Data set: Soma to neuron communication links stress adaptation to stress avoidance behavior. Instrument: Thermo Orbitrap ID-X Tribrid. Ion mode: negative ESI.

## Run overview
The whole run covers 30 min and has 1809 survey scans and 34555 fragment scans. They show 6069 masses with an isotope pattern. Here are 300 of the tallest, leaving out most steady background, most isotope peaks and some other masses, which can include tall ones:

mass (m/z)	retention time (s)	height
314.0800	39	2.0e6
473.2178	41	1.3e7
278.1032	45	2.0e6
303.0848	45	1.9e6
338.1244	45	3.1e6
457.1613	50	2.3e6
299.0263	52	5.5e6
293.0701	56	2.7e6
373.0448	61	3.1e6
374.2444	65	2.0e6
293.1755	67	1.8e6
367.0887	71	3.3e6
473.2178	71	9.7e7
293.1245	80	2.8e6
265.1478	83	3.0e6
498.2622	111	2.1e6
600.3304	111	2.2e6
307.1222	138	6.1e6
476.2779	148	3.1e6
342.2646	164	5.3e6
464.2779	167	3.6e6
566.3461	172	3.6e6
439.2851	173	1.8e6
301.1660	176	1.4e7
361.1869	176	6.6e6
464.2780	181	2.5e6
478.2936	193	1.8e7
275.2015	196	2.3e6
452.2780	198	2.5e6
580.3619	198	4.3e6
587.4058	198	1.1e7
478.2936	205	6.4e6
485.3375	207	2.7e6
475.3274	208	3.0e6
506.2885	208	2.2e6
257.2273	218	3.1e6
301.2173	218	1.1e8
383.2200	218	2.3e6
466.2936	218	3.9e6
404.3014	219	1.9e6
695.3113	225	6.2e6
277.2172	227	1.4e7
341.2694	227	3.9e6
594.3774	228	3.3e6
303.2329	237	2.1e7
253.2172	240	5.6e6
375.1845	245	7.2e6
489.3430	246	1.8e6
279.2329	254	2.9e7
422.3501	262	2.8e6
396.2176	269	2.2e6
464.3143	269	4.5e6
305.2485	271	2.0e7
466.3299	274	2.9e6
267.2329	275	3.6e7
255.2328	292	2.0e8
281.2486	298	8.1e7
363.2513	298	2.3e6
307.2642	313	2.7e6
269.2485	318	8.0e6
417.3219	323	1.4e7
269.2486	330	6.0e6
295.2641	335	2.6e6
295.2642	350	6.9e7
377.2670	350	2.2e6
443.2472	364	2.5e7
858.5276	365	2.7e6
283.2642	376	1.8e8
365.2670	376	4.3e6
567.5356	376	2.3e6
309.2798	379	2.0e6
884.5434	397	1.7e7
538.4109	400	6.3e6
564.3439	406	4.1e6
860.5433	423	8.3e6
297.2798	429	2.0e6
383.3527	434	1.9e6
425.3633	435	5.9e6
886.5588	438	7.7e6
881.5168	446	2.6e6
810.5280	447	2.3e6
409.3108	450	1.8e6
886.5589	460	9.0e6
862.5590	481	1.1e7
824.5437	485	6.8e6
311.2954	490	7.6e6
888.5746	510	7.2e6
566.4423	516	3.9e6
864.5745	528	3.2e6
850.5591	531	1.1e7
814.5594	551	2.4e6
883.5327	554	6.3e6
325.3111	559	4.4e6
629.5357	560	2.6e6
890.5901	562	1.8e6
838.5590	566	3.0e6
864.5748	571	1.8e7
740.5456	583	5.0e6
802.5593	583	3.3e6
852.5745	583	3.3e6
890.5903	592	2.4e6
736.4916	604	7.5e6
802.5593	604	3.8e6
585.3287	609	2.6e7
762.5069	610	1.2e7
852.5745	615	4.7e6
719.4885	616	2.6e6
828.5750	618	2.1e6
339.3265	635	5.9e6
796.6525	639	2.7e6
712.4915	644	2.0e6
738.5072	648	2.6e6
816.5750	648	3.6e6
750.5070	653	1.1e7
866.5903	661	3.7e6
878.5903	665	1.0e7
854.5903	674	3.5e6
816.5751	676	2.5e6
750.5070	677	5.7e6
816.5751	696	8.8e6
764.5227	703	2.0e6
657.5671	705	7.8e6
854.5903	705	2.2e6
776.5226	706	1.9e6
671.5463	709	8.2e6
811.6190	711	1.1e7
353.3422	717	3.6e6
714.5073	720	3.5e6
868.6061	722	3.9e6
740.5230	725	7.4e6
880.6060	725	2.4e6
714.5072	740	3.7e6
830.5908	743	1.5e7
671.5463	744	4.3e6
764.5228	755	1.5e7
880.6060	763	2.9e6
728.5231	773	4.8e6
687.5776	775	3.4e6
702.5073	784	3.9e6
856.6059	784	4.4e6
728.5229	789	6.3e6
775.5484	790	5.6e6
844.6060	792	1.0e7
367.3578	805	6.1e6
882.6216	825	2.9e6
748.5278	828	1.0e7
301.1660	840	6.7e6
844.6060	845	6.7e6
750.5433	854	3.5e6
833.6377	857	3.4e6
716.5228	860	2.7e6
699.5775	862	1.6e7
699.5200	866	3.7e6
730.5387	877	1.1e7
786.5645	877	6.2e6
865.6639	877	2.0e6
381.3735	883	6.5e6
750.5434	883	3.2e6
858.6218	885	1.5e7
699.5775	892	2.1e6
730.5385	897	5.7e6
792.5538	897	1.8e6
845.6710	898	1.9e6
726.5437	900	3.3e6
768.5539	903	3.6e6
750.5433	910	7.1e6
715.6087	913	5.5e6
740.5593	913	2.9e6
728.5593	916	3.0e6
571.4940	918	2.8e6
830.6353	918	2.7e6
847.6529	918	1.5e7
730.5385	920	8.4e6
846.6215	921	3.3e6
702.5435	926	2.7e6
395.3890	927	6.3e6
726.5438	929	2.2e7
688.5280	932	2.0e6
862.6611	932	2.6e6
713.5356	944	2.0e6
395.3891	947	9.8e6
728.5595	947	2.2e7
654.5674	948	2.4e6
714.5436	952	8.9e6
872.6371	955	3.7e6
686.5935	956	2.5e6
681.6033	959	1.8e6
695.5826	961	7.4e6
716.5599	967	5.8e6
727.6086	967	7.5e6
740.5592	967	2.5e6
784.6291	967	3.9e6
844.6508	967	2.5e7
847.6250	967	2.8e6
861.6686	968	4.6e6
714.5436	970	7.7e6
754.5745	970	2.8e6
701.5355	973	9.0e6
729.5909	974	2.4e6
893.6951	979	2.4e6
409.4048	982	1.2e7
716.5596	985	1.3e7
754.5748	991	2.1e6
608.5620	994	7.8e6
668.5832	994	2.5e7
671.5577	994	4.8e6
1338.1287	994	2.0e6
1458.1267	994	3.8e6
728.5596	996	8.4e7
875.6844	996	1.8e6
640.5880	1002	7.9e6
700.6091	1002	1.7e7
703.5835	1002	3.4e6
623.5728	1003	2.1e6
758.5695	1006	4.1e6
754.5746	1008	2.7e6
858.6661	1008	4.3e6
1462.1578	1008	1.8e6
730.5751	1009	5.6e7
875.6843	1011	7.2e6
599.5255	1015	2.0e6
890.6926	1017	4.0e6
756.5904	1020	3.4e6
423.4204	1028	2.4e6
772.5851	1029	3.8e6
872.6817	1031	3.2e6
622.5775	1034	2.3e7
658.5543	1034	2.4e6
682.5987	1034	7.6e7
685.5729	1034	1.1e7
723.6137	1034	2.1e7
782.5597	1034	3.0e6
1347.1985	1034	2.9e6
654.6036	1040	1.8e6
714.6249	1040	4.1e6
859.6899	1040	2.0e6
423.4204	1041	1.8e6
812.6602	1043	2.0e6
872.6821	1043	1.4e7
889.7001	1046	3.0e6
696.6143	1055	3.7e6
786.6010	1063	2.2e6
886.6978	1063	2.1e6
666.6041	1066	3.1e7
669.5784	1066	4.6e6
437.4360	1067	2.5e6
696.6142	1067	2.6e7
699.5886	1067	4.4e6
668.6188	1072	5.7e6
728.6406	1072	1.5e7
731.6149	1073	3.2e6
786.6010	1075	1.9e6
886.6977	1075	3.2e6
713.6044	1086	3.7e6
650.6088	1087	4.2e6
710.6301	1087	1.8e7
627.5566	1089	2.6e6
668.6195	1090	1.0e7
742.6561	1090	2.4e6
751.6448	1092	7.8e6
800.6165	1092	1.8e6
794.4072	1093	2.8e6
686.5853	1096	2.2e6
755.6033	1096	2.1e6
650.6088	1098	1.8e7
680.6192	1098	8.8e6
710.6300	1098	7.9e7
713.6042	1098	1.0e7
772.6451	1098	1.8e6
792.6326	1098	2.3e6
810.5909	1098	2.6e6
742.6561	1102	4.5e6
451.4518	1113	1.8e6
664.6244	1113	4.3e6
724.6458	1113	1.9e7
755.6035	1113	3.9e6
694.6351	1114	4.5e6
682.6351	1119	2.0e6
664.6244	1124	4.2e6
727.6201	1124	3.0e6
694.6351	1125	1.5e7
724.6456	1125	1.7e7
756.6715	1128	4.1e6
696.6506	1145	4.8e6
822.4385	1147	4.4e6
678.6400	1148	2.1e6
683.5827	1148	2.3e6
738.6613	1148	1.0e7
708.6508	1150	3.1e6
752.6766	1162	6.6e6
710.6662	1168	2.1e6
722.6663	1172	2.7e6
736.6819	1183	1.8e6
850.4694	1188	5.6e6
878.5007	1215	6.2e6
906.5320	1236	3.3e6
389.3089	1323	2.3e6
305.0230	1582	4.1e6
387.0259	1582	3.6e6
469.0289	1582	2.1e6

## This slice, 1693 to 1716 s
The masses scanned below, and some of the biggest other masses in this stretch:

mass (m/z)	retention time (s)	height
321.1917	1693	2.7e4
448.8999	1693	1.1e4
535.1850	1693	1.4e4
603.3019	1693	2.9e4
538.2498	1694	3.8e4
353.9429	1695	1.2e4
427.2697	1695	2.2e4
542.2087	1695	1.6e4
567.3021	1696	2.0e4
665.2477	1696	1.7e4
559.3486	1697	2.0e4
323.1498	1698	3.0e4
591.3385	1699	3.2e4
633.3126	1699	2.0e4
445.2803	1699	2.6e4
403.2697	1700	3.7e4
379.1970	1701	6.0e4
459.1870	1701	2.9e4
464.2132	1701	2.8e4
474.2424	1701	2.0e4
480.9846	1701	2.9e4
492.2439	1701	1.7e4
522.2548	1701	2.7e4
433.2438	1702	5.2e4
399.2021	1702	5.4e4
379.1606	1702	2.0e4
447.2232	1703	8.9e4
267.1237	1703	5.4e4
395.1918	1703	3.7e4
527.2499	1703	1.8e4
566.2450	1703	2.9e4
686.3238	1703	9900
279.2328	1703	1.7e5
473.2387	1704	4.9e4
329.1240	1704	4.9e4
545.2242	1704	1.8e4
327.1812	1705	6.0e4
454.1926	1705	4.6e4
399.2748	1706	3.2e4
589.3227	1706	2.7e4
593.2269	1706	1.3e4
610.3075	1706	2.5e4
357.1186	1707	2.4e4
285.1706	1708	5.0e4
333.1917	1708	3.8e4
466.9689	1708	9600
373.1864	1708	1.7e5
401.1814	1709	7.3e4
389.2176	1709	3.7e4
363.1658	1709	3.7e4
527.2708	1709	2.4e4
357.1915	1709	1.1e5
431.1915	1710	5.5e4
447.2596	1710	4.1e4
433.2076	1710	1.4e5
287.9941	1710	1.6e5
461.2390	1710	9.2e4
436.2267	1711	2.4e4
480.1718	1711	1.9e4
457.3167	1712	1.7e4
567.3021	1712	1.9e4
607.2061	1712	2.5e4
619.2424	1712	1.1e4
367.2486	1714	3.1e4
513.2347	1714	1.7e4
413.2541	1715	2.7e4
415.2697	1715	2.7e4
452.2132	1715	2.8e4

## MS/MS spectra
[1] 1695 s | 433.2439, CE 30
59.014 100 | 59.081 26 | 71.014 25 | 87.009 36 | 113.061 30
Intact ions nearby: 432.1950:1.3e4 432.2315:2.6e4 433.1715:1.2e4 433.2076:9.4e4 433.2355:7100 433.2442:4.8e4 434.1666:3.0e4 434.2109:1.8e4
Ion formula probably C21H37O9-. The spectrum may be mixed.
Annotated peaks:
m/z 59.014 C2H3O2-
m/z 71.014 C3H3O2-
m/z 87.009 C3H3O3-
m/z 113.061 C6H9O2-

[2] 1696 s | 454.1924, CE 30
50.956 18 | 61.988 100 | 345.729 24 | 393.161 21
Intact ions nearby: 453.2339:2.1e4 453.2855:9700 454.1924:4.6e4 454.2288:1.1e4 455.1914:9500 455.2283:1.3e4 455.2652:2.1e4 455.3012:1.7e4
Ion formula probably C18H32NO12-.

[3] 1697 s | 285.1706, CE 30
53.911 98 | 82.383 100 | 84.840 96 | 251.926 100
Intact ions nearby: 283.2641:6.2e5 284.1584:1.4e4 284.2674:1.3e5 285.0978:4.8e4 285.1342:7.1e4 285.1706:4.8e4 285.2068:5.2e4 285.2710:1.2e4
Ion formula probably C15H25O5-. This scan alone may not settle the call. Some main peaks are unassigned, so the spectrum may be mixed. The spectrum may be mixed.

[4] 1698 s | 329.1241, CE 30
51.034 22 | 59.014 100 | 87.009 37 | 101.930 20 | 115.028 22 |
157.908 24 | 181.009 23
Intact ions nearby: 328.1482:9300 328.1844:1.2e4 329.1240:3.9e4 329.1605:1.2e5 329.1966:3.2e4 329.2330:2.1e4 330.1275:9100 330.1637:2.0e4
Composition C15H21O8-; not identified further. This scan alone may not settle the call. The spectrum may be mixed.
Annotated peaks:
m/z 59.014 C2H3O2-
m/z 87.009 C3H3O3-

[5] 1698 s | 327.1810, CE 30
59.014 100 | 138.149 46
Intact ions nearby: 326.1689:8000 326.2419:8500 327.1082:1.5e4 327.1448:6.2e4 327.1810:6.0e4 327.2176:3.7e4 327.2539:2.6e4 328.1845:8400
Ion formula probably C17H27O6-. This scan alone may not settle the call. The spectrum may be mixed.
Annotated peaks:
m/z 59.014 C2H3O2-

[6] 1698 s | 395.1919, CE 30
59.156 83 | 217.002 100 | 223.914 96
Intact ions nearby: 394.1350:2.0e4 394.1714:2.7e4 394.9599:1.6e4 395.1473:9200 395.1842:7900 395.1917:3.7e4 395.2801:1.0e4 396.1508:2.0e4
Ion formula probably C17H31O10-. Another ion of the same compound would help confirm this. Some main peaks are unassigned, so the spectrum may be mixed. The spectrum may be mixed.

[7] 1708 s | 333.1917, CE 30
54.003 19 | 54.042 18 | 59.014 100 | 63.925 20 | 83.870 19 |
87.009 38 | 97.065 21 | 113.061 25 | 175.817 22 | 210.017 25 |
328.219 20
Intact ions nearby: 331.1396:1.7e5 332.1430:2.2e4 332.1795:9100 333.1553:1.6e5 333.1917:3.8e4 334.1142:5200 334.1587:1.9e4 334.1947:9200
Composition C16H29O7-; not identified further. This scan alone may not settle the call. The spectrum may be mixed.
Annotated peaks:
m/z 59.014 C2H3O2-
m/z 87.009 C3H3O3-
m/z 97.065 C6H9O-
m/z 113.061 C6H9O2-

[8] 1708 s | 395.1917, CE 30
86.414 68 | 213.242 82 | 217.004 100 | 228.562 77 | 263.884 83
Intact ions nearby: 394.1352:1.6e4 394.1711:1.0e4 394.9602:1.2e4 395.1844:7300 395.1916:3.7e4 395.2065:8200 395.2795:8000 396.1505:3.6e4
Ion formula probably C17H31O10-. Another ion of the same compound would help confirm this. Some main peaks are unassigned, so the spectrum may be mixed. The spectrum may be mixed.

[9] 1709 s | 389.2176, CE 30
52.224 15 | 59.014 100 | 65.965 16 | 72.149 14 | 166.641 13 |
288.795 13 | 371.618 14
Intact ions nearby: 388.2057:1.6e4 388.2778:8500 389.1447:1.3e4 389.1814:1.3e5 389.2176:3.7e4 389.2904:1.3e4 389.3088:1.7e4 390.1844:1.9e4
Composition C19H33O8-; not identified further. The spectrum may be mixed.
Annotated peaks:
m/z 59.014 C2H3O2-

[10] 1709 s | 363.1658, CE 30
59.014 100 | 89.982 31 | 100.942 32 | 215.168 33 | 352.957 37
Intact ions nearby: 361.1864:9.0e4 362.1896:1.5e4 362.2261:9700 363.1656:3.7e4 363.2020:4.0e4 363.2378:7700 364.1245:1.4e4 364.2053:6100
Ion formula probably C16H27O9-. This scan alone may not settle the call. Some main peaks are unassigned, so the spectrum may be mixed. The spectrum may be mixed.

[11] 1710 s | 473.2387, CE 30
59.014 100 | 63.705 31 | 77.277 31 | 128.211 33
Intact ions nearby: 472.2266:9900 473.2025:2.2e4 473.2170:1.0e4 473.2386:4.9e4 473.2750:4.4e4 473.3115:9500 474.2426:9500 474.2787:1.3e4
Ion formula probably C23H37O10-. This scan alone may not settle the call. The spectrum may be mixed.
Annotated peaks:
m/z 59.014 C2H3O2-

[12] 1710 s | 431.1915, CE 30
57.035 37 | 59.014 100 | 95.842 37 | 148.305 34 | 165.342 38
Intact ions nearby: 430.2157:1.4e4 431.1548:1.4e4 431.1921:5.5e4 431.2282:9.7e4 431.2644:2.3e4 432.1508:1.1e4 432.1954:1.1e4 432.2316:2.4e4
Ion formula probably C20H31O10-. This scan alone may not settle the call. The spectrum may be mixed.
Annotated peaks:
m/z 57.035 C3H5O-
m/z 59.014 C2H3O2-

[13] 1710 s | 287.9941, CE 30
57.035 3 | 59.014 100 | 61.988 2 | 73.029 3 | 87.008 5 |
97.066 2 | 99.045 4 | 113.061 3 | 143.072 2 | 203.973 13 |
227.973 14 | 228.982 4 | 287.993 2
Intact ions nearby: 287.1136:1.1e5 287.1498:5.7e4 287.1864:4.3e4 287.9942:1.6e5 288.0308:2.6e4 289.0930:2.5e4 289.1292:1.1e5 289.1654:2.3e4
Mass differences fit C2H4O2 to 227.973. Tentative formulas, best first: C8H8N3O5P2-, score 0.37; C6H11NO8PS-, score 0.12. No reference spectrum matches.

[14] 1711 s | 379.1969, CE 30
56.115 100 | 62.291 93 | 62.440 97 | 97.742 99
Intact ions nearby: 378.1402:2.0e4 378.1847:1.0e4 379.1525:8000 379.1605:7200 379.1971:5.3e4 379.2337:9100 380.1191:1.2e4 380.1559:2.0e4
Ion formula probably C17H31O9-. This scan alone may not settle the call. Some main peaks are unassigned, so the spectrum may be mixed.

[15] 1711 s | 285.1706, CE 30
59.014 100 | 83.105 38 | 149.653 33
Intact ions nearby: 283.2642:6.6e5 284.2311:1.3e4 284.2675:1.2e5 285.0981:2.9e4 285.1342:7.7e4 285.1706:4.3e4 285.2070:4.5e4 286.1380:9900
Ion formula probably C15H25O5-. This scan alone may not settle the call. The spectrum may be mixed.
Annotated peaks:
m/z 59.014 C2H3O2-

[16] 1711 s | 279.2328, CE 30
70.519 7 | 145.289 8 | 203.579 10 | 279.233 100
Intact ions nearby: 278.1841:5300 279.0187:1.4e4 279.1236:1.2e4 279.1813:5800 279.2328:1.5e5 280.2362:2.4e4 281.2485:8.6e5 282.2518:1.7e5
Composition C18H31O2-; not identified further. This scan alone may not settle the call.

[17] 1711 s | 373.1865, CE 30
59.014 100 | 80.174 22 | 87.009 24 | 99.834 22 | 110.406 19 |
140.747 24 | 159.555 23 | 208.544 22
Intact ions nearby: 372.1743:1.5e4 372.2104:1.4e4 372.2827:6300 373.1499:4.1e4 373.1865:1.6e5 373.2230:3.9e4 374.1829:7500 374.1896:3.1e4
Composition C18H29O8-; not identified further. Some main peaks are unassigned, so the spectrum may be mixed.

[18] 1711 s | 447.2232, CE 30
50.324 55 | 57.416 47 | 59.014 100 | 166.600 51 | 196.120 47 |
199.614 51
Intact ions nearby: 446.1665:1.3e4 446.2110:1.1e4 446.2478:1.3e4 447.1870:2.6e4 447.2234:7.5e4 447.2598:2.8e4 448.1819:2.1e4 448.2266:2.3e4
Ion formula probably C21H35O10-. This scan alone may not settle the call. Some main peaks are unassigned, so the spectrum may be mixed.

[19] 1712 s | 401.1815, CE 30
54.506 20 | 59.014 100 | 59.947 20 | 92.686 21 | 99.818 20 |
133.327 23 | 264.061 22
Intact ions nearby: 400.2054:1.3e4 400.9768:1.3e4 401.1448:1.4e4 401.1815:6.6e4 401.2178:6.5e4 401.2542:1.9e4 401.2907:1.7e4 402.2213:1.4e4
Ion formula probably C19H29O9-. This scan alone may not settle the call. Some main peaks are unassigned, so the spectrum may be mixed. The spectrum may be mixed.

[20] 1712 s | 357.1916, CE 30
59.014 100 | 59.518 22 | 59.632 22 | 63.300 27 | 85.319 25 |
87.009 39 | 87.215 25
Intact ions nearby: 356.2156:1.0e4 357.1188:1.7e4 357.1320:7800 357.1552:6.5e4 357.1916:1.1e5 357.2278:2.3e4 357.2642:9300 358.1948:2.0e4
Composition C18H29O7-; not identified further. The spectrum may be mixed.
Annotated peaks:
m/z 59.014 C2H3O2-
m/z 87.009 C3H3O3-

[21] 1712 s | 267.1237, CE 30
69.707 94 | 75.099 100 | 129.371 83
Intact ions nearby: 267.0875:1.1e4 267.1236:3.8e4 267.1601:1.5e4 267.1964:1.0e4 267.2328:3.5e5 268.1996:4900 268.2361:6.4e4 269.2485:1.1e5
Ion formula probably C14H19O5-. Another ion of the same compound would help confirm this. The spectrum may be mixed.

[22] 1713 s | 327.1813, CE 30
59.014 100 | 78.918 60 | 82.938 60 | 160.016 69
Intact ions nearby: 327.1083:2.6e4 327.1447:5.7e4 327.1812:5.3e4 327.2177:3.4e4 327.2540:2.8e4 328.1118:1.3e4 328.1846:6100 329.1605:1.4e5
Ion formula probably C17H27O6-. This scan alone may not settle the call. The spectrum may be mixed.
Annotated peaks:
m/z 59.014 C2H3O2-

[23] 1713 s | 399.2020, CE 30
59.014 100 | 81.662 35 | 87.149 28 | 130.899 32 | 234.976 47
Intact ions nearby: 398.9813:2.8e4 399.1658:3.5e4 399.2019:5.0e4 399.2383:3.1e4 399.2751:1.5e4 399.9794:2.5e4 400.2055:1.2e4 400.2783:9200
Ion formula probably C20H31O8-. Some main peaks are unassigned, so the spectrum may be mixed. The spectrum may be mixed.

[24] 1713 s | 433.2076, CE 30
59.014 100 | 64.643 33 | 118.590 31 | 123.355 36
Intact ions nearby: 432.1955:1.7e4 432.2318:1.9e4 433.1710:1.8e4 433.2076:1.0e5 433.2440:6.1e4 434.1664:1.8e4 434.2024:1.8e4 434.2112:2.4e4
Ion formula probably C20H33O10-. This scan alone may not settle the call.
Annotated peaks:
m/z 59.014 C2H3O2-

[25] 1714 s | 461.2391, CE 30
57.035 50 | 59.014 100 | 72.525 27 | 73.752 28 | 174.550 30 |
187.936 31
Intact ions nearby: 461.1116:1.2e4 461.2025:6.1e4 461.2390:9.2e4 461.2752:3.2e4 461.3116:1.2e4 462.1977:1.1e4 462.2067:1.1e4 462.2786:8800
Composition C22H37O10-; not identified further. This scan alone may not settle the call. The spectrum may be mixed.
Annotated peaks:
m/z 57.035 C3H5O-
m/z 59.014 C2H3O2-

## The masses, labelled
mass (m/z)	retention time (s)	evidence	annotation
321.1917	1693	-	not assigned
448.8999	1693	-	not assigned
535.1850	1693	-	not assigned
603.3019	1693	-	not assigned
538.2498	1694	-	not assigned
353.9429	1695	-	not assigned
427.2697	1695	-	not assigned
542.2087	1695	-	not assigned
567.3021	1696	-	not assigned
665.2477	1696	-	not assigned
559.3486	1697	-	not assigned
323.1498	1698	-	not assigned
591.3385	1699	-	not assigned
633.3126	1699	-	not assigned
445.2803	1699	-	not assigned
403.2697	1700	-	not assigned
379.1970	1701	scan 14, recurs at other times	tentatively C17H31O9- (the spectrum may be mixed) (perhaps background, or a peak's tail)
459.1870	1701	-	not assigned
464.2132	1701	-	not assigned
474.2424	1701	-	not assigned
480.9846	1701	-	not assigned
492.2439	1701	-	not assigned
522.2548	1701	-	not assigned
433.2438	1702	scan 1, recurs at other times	tentatively C21H37O9- (the spectrum may be mixed) (perhaps background, or a peak's tail)
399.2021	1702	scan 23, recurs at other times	tentatively C20H31O8- (the spectrum may be mixed) (perhaps background, or a peak's tail)
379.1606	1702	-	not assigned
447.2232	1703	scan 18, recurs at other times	tentatively C21H35O10- (the spectrum may be mixed) (perhaps background, or a peak's tail)
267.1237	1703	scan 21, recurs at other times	tentatively C14H19O5- (the spectrum may be mixed) (perhaps background, or a peak's tail)
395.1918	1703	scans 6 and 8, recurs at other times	tentatively C17H31O10- (the spectrum may be mixed) (perhaps background, or a peak's tail)
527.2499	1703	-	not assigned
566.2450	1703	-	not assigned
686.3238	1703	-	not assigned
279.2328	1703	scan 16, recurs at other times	probably C18H31O2- (perhaps background, or a peak's tail)
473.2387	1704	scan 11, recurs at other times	tentatively C23H37O10- (the spectrum may be mixed) (perhaps background, or a peak's tail)
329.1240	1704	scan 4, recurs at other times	probably C15H21O8- (the spectrum may be mixed) (perhaps background, or a peak's tail)
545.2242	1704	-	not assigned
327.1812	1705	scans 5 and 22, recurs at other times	tentatively C17H27O6- (the spectrum may be mixed) (perhaps background, or a peak's tail)
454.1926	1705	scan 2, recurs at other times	tentatively C18H32NO12- (perhaps background, or a peak's tail)
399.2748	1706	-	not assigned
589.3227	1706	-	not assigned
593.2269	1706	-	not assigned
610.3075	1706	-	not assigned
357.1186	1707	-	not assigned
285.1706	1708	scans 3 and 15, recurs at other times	tentatively C15H25O5- (the spectrum may be mixed) (perhaps background, or a peak's tail)
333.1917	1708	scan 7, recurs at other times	probably C16H29O7- (the spectrum may be mixed) (perhaps background, or a peak's tail)
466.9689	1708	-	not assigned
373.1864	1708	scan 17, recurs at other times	probably C18H29O8- (the spectrum may be mixed) (perhaps background, or a peak's tail)
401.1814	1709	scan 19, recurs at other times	tentatively C19H29O9- (the spectrum may be mixed) (perhaps background, or a peak's tail)
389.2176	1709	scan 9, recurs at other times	C19H33O8- (the spectrum may be mixed) (perhaps background, or a peak's tail)
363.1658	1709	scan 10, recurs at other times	tentatively C16H27O9- (the spectrum may be mixed) (perhaps background, or a peak's tail)
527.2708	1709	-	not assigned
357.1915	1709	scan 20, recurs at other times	C18H29O7- (the spectrum may be mixed) (perhaps background, or a peak's tail)
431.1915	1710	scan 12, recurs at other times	tentatively C20H31O10- (the spectrum may be mixed) (perhaps background, or a peak's tail)
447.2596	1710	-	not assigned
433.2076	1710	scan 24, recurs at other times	tentatively C20H33O10- (perhaps background, or a peak's tail)
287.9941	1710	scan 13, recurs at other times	not assigned (perhaps background, or a peak's tail)
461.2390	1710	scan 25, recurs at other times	probably C22H37O10- (the spectrum may be mixed) (perhaps background, or a peak's tail)
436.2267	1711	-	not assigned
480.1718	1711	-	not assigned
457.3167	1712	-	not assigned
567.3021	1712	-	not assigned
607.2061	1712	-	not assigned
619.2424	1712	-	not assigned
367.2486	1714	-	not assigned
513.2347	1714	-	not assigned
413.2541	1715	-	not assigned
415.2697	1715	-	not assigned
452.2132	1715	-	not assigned